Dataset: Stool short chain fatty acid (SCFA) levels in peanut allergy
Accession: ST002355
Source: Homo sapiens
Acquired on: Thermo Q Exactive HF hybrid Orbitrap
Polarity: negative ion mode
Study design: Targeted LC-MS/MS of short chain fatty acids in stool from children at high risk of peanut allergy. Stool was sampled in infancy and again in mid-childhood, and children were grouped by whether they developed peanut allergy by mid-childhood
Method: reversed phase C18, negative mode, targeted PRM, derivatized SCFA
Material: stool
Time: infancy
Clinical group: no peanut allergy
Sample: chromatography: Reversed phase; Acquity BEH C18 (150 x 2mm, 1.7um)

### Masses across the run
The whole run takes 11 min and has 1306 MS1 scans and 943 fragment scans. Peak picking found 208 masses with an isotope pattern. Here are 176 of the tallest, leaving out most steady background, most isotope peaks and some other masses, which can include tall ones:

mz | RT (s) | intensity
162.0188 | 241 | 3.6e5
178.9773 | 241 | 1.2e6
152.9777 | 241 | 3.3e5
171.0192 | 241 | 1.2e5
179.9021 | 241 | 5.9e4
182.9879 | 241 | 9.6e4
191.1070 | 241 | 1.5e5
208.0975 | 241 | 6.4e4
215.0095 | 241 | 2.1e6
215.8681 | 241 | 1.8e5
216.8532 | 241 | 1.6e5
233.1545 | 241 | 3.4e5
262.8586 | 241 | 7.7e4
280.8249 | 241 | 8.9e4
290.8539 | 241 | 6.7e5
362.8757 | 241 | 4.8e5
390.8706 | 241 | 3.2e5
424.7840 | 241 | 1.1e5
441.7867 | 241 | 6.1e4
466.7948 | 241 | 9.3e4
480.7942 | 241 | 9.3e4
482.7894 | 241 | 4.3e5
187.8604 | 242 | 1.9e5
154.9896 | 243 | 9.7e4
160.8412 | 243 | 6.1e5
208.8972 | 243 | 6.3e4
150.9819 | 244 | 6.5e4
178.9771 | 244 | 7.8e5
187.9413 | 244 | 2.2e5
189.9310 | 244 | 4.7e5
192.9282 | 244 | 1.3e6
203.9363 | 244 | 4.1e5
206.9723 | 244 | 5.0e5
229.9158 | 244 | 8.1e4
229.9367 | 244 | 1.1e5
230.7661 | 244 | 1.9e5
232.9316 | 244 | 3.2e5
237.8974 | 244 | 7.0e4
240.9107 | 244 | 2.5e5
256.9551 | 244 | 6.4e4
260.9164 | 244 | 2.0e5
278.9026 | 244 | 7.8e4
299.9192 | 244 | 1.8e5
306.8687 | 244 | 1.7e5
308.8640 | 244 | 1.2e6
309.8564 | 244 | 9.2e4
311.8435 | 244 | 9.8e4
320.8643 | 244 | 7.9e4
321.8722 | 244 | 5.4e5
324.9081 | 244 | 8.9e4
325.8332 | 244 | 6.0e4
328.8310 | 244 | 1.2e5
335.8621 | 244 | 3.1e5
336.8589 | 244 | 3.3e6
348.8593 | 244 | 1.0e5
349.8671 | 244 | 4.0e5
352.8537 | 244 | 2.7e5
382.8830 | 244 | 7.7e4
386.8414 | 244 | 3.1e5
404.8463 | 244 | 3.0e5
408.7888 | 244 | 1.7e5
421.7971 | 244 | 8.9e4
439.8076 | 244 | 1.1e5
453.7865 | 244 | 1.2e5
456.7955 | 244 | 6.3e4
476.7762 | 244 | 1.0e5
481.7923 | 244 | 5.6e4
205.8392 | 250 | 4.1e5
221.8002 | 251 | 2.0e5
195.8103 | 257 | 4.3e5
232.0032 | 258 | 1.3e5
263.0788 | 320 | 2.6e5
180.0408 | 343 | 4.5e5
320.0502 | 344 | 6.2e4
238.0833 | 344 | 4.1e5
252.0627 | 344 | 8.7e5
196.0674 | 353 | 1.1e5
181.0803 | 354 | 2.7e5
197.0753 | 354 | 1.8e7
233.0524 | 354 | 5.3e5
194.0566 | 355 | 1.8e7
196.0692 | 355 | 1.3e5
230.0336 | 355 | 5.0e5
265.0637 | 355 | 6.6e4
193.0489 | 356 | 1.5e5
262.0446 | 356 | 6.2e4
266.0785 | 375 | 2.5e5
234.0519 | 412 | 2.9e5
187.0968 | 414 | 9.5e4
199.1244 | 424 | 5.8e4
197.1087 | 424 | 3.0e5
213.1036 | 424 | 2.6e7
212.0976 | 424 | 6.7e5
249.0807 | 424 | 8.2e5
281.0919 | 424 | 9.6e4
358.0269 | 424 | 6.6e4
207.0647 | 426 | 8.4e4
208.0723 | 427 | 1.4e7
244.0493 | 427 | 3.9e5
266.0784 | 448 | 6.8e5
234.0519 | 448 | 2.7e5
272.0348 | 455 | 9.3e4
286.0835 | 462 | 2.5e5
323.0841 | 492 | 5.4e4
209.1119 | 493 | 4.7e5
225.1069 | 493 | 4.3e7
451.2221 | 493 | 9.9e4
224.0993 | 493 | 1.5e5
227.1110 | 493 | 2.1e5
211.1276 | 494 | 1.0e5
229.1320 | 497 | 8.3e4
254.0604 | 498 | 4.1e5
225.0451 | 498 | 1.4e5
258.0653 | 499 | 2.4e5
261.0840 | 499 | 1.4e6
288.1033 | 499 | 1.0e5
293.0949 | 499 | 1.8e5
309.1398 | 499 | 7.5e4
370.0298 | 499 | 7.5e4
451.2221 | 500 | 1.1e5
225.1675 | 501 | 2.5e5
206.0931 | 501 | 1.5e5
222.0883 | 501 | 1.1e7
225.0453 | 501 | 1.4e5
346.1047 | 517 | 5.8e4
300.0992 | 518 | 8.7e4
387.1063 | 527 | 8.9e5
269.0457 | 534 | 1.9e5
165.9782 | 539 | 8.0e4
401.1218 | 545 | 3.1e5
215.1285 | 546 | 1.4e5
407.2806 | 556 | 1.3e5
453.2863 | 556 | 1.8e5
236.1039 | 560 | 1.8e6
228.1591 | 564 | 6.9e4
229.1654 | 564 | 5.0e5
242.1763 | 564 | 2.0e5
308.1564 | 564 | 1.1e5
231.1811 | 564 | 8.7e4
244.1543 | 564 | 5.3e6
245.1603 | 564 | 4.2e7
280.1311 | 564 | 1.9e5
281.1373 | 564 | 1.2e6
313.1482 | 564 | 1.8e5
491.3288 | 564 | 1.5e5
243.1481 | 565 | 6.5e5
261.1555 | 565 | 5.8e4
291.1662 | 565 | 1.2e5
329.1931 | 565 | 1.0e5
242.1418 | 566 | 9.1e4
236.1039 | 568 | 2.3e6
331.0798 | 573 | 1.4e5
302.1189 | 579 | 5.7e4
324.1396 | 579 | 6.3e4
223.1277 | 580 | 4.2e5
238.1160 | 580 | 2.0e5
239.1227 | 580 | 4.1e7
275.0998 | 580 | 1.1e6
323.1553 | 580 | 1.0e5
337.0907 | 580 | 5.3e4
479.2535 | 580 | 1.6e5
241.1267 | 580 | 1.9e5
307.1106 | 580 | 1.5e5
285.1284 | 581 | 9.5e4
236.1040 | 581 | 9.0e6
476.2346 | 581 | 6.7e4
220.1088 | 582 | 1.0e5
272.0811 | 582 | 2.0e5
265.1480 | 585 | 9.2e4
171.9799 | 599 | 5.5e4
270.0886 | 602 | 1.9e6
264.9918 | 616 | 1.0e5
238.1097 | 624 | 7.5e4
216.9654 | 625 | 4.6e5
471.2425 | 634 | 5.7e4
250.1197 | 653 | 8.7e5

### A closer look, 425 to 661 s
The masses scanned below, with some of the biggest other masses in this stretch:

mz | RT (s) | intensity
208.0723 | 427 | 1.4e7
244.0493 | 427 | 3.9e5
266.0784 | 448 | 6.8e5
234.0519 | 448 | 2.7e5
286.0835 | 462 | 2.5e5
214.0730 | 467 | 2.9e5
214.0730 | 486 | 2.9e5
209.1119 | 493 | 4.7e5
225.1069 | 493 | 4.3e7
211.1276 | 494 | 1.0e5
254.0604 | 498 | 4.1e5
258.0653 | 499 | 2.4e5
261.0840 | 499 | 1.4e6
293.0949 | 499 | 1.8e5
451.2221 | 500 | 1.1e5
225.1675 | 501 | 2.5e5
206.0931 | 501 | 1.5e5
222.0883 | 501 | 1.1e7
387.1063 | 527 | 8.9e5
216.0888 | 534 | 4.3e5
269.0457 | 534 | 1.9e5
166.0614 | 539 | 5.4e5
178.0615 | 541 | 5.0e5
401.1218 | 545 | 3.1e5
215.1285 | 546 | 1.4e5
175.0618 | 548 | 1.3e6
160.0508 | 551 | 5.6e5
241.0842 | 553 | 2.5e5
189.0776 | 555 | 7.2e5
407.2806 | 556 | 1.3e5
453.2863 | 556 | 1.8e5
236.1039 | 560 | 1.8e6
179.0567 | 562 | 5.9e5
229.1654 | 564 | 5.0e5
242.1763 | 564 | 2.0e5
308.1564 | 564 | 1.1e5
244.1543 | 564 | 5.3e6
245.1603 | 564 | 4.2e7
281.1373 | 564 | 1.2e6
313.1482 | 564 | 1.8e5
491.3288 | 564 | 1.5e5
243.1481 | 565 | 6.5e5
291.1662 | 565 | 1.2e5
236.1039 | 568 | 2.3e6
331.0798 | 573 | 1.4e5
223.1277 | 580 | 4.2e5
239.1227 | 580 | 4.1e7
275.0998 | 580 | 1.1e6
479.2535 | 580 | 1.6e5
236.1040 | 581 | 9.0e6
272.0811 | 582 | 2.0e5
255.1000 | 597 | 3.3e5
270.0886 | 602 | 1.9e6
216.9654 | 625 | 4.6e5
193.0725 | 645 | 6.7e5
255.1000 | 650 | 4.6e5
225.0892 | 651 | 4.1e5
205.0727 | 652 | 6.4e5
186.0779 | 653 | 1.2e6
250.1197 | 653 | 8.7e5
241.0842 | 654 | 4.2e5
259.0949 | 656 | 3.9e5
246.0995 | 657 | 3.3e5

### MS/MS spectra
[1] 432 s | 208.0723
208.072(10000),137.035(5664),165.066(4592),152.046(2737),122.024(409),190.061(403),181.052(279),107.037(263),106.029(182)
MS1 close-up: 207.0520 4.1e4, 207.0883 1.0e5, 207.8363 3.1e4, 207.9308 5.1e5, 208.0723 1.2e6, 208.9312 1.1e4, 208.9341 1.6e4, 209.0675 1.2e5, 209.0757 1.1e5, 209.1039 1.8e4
Composition C9H10N3O3-; not identified further. Confidence 0.99. Likely class: Benzene and substituted derivatives.
Assigned peaks:
- m/z 208.072 precursor
- m/z 190.061 C9H8N3O2-
- m/z 165.066 C8H9N2O2-
- m/z 152.046 C6H6N3O2-
- m/z 137.035 C6H5N2O2-
- m/z 122.024 C6H4NO2-

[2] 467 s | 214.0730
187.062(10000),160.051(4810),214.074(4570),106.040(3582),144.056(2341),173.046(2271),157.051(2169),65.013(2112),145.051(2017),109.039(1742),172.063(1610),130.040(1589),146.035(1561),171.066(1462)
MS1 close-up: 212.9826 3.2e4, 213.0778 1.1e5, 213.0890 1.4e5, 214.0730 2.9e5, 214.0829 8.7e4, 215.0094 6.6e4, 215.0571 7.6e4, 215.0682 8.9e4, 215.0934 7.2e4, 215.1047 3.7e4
Likely formula C10H9N5O ([M-H]-, ion C10H8N5O-). Confidence 0.95.
Assigned peaks:
- m/z 214.074 precursor
- m/z 187.062 C9H7N4O-
- m/z 173.046 C8H5N4O-
- m/z 172.063 C8H6N5-
- m/z 171.066 C9H7N4-
- m/z 160.051 C8H6N3O-
- m/z 157.051 C8H5N4-
- m/z 146.035 C7H4N3O-
- m/z 145.051 C7H5N4-
- m/z 144.056 C8H6N3-
- m/z 130.040 C7H4N3-
- m/z 106.040 C5H4N3-
- m/z 65.013 C3HN2-

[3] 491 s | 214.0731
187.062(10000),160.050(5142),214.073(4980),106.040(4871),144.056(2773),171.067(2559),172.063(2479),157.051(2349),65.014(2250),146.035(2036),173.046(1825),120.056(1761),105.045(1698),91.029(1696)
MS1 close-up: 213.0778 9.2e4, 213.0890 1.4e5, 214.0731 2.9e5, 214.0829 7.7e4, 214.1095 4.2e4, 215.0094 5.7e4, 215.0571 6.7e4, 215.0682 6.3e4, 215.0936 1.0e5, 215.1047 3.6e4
Likely formula C10H9N5O ([M-H]-, ion C10H8N5O-). Confidence 0.95.
Assigned peaks:
- m/z 214.073 precursor
- m/z 187.062 C9H7N4O-
- m/z 173.046 C8H5N4O-
- m/z 171.067 C9H7N4-
- m/z 160.050 C8H6N3O-
- m/z 157.051 C8H5N4-
- m/z 146.035 C7H4N3O-
- m/z 144.056 C8H6N3-
- m/z 120.056 C6H6N3-
- m/z 106.040 C5H4N3-
- m/z 105.045 C6H5N2-
- m/z 91.029 C5H3N2-
- m/z 65.014 C3HN2-

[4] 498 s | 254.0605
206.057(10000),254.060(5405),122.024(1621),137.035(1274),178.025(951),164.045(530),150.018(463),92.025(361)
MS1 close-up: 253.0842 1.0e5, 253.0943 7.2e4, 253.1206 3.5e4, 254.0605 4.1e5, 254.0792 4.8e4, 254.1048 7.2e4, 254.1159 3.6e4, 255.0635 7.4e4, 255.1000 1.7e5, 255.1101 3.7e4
Likely formula C10H13N3O3S ([M-H]-, ion C10H12N3O3S-). Confidence 0.91.
Possible structures for C10H13N3O3S [M-H]- (probability):
- 0.22 CSCCC(=O)NNc1ccc([N+](=O)[O-])cc1 (in silico)
- 0.78 not listed
Assigned peaks:
- m/z 254.060 precursor
- m/z 206.057 C9H8N3O3-
- m/z 178.025 C7H4N3O3-
- m/z 164.045 C7H6N3O2-
- m/z 150.018 C7H4NO3-
- m/z 137.035 C6H5N2O2-
- m/z 122.024 C6H4NO2-

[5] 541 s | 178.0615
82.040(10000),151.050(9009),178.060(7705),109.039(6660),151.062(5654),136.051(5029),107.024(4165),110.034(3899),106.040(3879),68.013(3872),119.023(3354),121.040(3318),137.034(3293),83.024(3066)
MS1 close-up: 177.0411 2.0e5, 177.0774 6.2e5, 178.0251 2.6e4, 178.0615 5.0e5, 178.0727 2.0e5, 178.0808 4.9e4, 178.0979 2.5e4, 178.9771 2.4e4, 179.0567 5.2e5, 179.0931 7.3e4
Tentative composition C8H8N3O2-. Confidence 0.85.
Assigned peaks:
- m/z 178.060 precursor
- m/z 151.050 C7H7N2O2-
- m/z 137.034 C6H5N2O2-
- m/z 136.051 C6H6N3O-
- m/z 121.040 C6H5N2O-
- m/z 107.024 C5H3N2O-
- m/z 82.040 C3H4N3-
- m/z 68.013 C3H2NO-

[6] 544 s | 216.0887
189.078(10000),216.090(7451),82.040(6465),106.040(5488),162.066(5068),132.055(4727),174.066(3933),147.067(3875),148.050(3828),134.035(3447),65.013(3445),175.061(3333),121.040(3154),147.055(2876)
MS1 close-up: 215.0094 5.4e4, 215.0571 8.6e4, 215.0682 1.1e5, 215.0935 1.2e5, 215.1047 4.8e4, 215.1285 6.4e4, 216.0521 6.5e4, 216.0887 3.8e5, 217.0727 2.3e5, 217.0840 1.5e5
Tentative composition C10H10N5O-. Confidence 0.76.
Assigned peaks:
- m/z 216.090 precursor
- m/z 189.078 C9H9N4O-
- m/z 175.061 C8H7N4O-
- m/z 174.066 C9H8N3O-
- m/z 162.066 C8H8N3O-
- m/z 148.050 C7H6N3O-
- m/z 147.067 C7H7N4-
- m/z 147.055 C6H5N5-•
- m/z 134.035 C6H4N3O-
- m/z 132.055 C7H6N3-
- m/z 121.040 C6H5N2O-
- m/z 106.040 C5H4N3-
- m/z 82.040 C3H4N3-
- m/z 65.013 C3HN2-

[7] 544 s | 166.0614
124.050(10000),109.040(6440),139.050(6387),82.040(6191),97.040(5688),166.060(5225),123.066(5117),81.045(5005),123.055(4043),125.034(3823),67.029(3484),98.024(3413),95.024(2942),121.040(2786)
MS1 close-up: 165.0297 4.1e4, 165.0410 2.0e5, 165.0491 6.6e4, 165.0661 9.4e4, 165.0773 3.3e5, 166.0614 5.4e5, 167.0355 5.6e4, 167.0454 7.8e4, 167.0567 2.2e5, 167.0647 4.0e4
Mass differences fit HCN to 139.050, C2H2O to 124.050, HNCO to 123.055, CH3NO to 121.040.

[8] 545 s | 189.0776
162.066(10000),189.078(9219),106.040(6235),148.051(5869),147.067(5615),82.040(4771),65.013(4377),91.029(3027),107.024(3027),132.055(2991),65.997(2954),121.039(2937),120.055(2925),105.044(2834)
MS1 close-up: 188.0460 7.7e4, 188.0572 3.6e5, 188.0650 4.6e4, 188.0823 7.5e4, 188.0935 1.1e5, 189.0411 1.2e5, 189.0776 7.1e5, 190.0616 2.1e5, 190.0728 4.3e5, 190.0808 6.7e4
Mass differences fit HCN to 162.066, C2H2O to 147.067. Small ions: 162.066 C8H8N3O-, 148.051 C7H6N3O-.

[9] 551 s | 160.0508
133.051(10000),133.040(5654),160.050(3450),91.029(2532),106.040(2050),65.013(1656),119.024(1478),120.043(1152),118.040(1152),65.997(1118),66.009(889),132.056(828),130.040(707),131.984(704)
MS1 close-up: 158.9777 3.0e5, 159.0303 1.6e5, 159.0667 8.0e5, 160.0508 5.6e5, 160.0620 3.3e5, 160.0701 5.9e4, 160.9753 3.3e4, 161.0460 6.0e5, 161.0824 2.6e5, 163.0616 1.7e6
Composition C8H6N3O-; not identified further. Possibly formed in the source. Confidence 0.94.
Assigned peaks:
- m/z 160.050 precursor
- m/z 133.040 C7H5N2O-
- m/z 132.056 C7H6N3-
- m/z 130.040 C7H4N3-
- m/z 118.040 C6H4N3-
- m/z 106.040 C5H4N3-
- m/z 91.029 C5H3N2-
- m/z 65.013 C3HN2-

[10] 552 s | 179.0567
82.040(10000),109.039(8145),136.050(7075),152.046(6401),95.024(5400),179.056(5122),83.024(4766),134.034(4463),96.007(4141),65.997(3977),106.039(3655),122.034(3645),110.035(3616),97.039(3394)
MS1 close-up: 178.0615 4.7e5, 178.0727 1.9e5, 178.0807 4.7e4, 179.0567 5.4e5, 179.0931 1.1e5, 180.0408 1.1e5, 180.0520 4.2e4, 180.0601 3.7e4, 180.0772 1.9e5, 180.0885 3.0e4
Mass differences fit HCN to 152.046, HNCO to 136.050, CH3NO to 134.034. Small ions: 152.046 C6H6N3O2-.

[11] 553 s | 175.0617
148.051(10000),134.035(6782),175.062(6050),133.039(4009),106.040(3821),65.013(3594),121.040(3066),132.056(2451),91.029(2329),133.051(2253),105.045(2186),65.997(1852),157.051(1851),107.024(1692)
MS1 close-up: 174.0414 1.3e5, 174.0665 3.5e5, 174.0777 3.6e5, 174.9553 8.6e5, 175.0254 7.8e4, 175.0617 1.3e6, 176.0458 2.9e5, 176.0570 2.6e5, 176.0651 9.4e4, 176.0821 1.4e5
Mass differences fit H2O to 157.051, HCN to 148.051, C2H2O to 133.051, HNCO to 132.056. Small ions: 157.051 C8H5N4-.

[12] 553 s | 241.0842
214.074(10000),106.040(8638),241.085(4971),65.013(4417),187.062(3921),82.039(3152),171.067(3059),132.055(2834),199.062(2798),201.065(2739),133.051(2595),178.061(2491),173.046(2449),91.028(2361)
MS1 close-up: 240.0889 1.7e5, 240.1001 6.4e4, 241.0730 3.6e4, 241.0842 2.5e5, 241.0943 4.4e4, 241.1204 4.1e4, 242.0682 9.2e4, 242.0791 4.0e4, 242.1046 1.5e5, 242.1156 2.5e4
Tentative composition C11H9N6O-. Confidence 0.79.
Assigned peaks:
- m/z 241.085 precursor
- m/z 201.065 C9H7N5O-•
- m/z 199.062 C10H7N4O-
- m/z 187.062 C9H7N4O-
- m/z 178.061 C6H6N6O-•
- m/z 173.046 C8H5N4O-
- m/z 171.067 C9H7N4-
- m/z 133.051 C6H5N4-
- m/z 106.040 C5H4N3-

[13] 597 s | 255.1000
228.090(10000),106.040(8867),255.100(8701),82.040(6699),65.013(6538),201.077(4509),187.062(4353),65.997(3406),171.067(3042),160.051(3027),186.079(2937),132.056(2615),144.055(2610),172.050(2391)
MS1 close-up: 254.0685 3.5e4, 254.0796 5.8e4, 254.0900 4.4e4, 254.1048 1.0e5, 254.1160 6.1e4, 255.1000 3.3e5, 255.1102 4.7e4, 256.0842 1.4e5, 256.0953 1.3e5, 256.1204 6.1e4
Mass differences fit HCN to 228.090. Small ions: 171.067 C9H7N4-, 132.056 C7H6N3-.

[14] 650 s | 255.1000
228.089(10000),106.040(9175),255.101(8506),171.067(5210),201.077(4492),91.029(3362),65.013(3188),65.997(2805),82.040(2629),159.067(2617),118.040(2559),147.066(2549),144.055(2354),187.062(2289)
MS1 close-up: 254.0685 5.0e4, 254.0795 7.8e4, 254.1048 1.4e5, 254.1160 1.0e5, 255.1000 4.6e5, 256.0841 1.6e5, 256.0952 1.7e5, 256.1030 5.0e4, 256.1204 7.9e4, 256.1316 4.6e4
Mass differences fit HCN to 228.089. Small ions: 171.067 C9H7N4-, 147.066 C6H11O4-.

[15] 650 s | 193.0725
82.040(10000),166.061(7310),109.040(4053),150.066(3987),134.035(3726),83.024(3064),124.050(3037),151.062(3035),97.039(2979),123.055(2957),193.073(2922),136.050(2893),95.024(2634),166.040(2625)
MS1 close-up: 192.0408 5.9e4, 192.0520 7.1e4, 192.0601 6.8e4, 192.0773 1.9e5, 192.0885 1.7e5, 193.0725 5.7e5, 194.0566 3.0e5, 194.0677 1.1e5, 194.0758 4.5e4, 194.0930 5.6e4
Mass differences fit HCN to 166.061, C2H2O to 151.062, HNCO to 150.066. Small ions: 151.062 C6H7N4O-, 134.035 C6H4N3O-.

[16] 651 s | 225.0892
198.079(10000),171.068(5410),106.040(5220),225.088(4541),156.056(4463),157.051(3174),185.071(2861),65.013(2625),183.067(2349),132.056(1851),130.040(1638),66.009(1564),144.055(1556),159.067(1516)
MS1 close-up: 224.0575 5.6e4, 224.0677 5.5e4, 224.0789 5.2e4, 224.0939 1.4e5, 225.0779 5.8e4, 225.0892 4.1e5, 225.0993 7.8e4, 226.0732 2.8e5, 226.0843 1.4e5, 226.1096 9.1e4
Tentative composition C11H9N6-. Confidence 0.69.
Assigned peaks:
- m/z 225.088 precursor
- m/z 183.067 C10H7N4-
- m/z 171.068 C9H7N4-
- m/z 159.067 C8H7N4-
- m/z 157.051 C8H5N4-
- m/z 156.056 C9H6N3-
- m/z 144.055 C8H6N3-
- m/z 132.056 C7H6N3-
- m/z 130.040 C7H4N3-
- m/z 106.040 C5H4N3-
- m/z 65.013 C3HN2-

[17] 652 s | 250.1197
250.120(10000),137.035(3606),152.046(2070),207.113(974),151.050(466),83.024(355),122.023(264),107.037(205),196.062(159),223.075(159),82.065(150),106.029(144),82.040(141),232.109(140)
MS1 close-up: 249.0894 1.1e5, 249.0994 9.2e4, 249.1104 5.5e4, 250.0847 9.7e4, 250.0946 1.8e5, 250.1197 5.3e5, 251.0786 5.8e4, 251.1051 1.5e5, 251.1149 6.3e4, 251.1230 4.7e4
Likely formula C12H17N3O3 ([M-H]-, ion C12H16N3O3-). Confidence 0.87. Likely class: Benzene and substituted derivatives.
Possible structures for C12H17N3O3 [M-H]- (probability):
- 0.17 CCCCCC(=O)NNc1ccc([N+](=O)[O-])cc1 (in silico)
- 0.83 not listed
Assigned peaks:
- m/z 250.120 precursor
- m/z 207.113 C11H15N2O2-
- m/z 152.046 C6H6N3O2-
- m/z 151.050 C7H7N2O2-
- m/z 137.035 C6H5N2O2-
- m/z 83.024 C3H3N2O-

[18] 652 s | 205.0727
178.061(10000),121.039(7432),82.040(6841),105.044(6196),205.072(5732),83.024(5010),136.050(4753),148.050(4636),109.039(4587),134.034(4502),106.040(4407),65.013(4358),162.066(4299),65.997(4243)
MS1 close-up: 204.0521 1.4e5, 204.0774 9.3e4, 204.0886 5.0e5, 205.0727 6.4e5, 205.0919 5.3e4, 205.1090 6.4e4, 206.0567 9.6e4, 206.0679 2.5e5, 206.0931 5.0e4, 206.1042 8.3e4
Tentative composition C9H9N4O2-. Possibly formed in the source. Confidence 0.75.
Assigned peaks:
- m/z 205.072 precursor
- m/z 178.061 C8H8N3O2-
- m/z 148.050 C7H6N3O-
- m/z 136.050 C6H6N3O-
- m/z 121.039 C6H5N2O-
- m/z 106.040 C5H4N3-
- m/z 82.040 C3H4N3-

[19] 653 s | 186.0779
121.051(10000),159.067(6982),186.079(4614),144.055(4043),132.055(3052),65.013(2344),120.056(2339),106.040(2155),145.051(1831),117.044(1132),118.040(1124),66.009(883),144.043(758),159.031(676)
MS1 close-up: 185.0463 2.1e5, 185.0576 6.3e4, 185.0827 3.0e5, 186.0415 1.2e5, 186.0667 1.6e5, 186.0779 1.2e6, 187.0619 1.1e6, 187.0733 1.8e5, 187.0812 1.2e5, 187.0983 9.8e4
Tentative composition C9H8N5-. This ion alone may not settle the call. Confidence 0.64.
Assigned peaks:
- m/z 186.079 precursor
- m/z 159.067 C8H7N4-
- m/z 145.051 C7H5N4-
- m/z 144.055 C8H6N3-
- m/z 132.055 C7H6N3-
- m/z 121.051 C5H5N4-
- m/z 120.056 C6H6N3-
- m/z 118.040 C6H4N3-
- m/z 117.044 C7H5N2-
- m/z 106.040 C5H4N3-
- m/z 65.013 C3HN2-

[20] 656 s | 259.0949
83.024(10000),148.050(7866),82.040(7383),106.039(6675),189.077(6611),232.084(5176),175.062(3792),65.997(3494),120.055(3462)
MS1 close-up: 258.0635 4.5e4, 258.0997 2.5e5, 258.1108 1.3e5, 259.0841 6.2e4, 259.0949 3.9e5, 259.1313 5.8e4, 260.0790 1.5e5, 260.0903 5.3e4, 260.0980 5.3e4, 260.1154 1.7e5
Tentative composition C11H11N6O2-. This ion alone may not settle the call. Confidence 0.73.
Assigned peaks:
- m/z 232.084 C10H10N5O2-
- m/z 189.077 C9H9N4O-
- m/z 175.062 C8H7N4O-
- m/z 120.055 C6H6N3-

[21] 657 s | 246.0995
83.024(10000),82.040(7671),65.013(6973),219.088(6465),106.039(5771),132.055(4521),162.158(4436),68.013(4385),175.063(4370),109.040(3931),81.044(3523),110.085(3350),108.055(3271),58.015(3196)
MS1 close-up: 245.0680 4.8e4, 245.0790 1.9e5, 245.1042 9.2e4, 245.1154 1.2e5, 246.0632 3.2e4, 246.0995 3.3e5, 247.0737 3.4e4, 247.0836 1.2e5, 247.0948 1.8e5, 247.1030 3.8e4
Tentative composition C11H12N5O2-. This ion alone may not settle the call.

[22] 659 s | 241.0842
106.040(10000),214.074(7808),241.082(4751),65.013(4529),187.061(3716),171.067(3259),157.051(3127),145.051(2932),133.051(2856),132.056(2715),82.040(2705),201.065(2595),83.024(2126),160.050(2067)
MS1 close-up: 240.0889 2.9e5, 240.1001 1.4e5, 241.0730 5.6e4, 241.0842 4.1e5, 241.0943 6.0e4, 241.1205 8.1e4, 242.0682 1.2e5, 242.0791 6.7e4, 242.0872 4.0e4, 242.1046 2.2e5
Tentative composition C11H9N6O-. Confidence 0.79.
Assigned peaks:
- m/z 241.082 precursor
- m/z 201.065 C9H7N5O-•
- m/z 187.061 C9H7N4O-
- m/z 171.067 C9H7N4-
- m/z 157.051 C8H5N4-
- m/z 145.051 C7H5N4-
- m/z 133.051 C6H5N4-
- m/z 132.056 C7H6N3-
- m/z 106.040 C5H4N3-
- m/z 83.024 C3H3N2O-
- m/z 65.013 C3HN2-

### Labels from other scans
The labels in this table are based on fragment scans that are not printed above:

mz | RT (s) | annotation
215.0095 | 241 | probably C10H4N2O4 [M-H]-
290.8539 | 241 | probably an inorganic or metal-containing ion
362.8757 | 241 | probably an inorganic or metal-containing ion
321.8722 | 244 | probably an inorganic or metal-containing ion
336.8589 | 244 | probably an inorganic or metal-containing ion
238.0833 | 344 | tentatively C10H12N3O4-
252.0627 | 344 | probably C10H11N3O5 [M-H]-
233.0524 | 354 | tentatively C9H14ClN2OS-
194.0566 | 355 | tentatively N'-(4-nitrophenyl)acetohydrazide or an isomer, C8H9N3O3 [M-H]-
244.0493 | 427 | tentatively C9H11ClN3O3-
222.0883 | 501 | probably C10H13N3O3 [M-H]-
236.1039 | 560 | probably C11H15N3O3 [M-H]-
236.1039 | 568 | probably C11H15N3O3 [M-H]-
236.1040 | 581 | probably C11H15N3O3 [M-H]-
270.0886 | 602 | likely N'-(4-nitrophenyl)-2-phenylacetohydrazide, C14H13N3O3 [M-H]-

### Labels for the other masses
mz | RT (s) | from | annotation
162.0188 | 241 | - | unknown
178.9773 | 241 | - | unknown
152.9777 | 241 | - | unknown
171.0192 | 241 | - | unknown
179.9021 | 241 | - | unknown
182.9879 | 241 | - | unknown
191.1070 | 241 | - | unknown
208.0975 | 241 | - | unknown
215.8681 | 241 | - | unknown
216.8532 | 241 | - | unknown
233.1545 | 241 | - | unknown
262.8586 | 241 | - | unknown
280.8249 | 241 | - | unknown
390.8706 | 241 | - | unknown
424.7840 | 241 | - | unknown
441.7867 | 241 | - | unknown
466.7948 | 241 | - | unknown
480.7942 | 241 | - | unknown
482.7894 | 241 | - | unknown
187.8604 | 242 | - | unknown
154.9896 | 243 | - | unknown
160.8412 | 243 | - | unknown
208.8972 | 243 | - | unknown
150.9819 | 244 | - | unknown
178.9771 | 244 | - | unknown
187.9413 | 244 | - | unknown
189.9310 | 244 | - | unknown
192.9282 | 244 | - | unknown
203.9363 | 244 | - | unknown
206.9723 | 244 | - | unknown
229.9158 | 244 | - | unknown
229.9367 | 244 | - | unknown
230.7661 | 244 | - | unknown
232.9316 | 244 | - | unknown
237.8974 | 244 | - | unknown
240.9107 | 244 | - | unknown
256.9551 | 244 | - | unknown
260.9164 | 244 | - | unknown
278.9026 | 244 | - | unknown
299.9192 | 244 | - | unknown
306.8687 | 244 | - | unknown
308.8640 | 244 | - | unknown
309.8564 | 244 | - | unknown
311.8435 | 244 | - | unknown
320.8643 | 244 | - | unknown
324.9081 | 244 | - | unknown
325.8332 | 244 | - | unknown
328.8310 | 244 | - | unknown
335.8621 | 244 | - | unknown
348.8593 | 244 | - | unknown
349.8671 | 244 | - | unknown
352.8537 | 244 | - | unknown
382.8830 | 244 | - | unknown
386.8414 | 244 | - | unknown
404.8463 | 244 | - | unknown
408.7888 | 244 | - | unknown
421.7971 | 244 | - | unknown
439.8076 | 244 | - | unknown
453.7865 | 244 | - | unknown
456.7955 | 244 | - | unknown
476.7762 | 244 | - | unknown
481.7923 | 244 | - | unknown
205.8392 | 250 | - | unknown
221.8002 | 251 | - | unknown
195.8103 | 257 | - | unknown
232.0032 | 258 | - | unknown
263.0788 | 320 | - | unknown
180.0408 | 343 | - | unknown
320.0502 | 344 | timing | probably [M-H+HCOONa]- of the molecule that gives 252.0627 (C10H11N3O5)
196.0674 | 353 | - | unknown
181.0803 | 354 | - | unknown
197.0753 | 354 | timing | probably [M-H]- of the molecule that gives 233.0524 (tentatively C9H14N2OS)
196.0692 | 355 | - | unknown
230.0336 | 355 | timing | probably [M+Cl]- of the molecule that gives 194.0566 (tentatively N'-(4-nitrophenyl)acetohydrazide or an isomer)
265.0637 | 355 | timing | probably [M-H+HCOONa]- of the molecule that gives 233.0524 (tentatively C9H14N2OS)
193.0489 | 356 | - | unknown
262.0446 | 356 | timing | probably [M-H+HCOONa]- of the molecule that gives 194.0566 (tentatively N'-(4-nitrophenyl)acetohydrazide or an isomer)
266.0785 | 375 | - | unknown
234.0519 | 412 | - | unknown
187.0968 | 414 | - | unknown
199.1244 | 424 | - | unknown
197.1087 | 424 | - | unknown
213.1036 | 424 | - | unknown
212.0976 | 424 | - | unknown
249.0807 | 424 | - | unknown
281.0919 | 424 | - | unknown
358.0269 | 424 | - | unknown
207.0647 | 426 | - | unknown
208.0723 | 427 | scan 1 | C9H10N3O3-
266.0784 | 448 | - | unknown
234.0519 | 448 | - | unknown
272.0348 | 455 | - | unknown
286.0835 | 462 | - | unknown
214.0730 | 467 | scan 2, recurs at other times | probably C10H9N5O [M-H]- (perhaps background, or a peak's tail)
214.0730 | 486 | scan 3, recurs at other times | probably C10H9N5O [M-H]- (perhaps background, or a peak's tail)
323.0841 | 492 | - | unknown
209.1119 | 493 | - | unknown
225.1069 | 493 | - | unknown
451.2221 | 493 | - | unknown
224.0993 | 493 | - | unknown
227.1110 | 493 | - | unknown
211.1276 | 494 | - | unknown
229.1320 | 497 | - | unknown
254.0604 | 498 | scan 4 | probably C10H13N3O3S [M-H]-
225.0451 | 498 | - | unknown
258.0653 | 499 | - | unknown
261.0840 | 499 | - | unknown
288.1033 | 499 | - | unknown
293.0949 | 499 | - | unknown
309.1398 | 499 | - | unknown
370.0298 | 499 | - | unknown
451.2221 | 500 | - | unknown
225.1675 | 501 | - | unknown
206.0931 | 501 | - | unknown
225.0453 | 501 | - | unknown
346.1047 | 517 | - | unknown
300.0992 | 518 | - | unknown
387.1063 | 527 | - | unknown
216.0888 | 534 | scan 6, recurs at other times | tentatively C10H10N5O- (perhaps background, or a peak's tail)
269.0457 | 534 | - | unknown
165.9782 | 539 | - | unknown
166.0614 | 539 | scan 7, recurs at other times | unknown (perhaps background, or a peak's tail)
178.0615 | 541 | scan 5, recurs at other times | tentatively C8H8N3O2- (perhaps background, or a peak's tail)
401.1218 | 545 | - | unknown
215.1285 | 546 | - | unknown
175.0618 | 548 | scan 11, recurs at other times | unknown (perhaps background, or a peak's tail)
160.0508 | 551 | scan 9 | probably C8H6N3O-
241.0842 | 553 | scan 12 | tentatively C11H9N6O-
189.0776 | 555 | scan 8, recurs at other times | unknown (perhaps background, or a peak's tail)
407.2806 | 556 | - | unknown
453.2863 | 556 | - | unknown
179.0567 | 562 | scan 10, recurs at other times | unknown (perhaps background, or a peak's tail)
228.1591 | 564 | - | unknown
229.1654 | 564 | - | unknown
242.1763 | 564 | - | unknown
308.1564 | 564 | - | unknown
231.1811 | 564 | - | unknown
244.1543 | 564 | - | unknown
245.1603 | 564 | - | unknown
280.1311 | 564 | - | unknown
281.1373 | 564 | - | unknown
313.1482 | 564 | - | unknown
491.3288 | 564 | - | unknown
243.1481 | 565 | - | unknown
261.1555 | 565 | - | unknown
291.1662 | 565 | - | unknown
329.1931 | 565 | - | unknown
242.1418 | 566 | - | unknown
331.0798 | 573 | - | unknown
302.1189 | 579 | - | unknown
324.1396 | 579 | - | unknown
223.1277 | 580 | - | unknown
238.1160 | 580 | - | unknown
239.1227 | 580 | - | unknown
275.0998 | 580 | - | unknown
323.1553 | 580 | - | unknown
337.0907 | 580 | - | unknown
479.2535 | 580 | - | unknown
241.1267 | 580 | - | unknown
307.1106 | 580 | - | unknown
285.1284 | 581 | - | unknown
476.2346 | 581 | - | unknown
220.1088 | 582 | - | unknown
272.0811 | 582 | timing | probably [M+Cl]- of the molecule that gives 236.1040 (C11H15N3O3)
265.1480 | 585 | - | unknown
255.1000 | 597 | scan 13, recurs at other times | unknown (perhaps background, or a peak's tail)
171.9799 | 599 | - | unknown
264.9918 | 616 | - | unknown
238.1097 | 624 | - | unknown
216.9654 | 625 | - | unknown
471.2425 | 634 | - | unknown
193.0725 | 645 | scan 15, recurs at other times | unknown (perhaps background, or a peak's tail)
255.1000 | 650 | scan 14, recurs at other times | unknown (perhaps background, or a peak's tail)
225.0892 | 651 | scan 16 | tentatively C11H9N6-
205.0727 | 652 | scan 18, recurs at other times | tentatively C9H9N4O2- (perhaps background, or a peak's tail)
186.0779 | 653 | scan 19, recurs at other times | tentatively C9H8N5- (perhaps background, or a peak's tail)
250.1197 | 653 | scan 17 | probably C12H17N3O3 [M-H]-
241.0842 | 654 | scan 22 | tentatively C11H9N6O-
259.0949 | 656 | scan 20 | tentatively C11H11N6O2-
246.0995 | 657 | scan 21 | tentatively C11H12N5O2-

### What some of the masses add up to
- At 344 s, 2 masses probably come from one molecule, C10H11N3O5: 252.0627 [M-H]- and 320.0502 [M-H+HCOONa]-.
- At 354 s, 3 masses probably come from one molecule, C9H14N2OS: 233.0524 [M+Cl]-, 197.0753 [M-H]- and 265.0637 [M-H+HCOONa]-.
- At 355 s, 3 masses probably come from one molecule, tentatively N'-(4-nitrophenyl)acetohydrazide or an isomer (C8H9N3O3): 194.0566 [M-H]-, 230.0336 [M+Cl]- and 262.0446 [M-H+HCOONa]-.
- At 581 s, 2 masses probably come from one molecule, C11H15N3O3: 236.1040 [M-H]- and 272.0811 [M+Cl]-.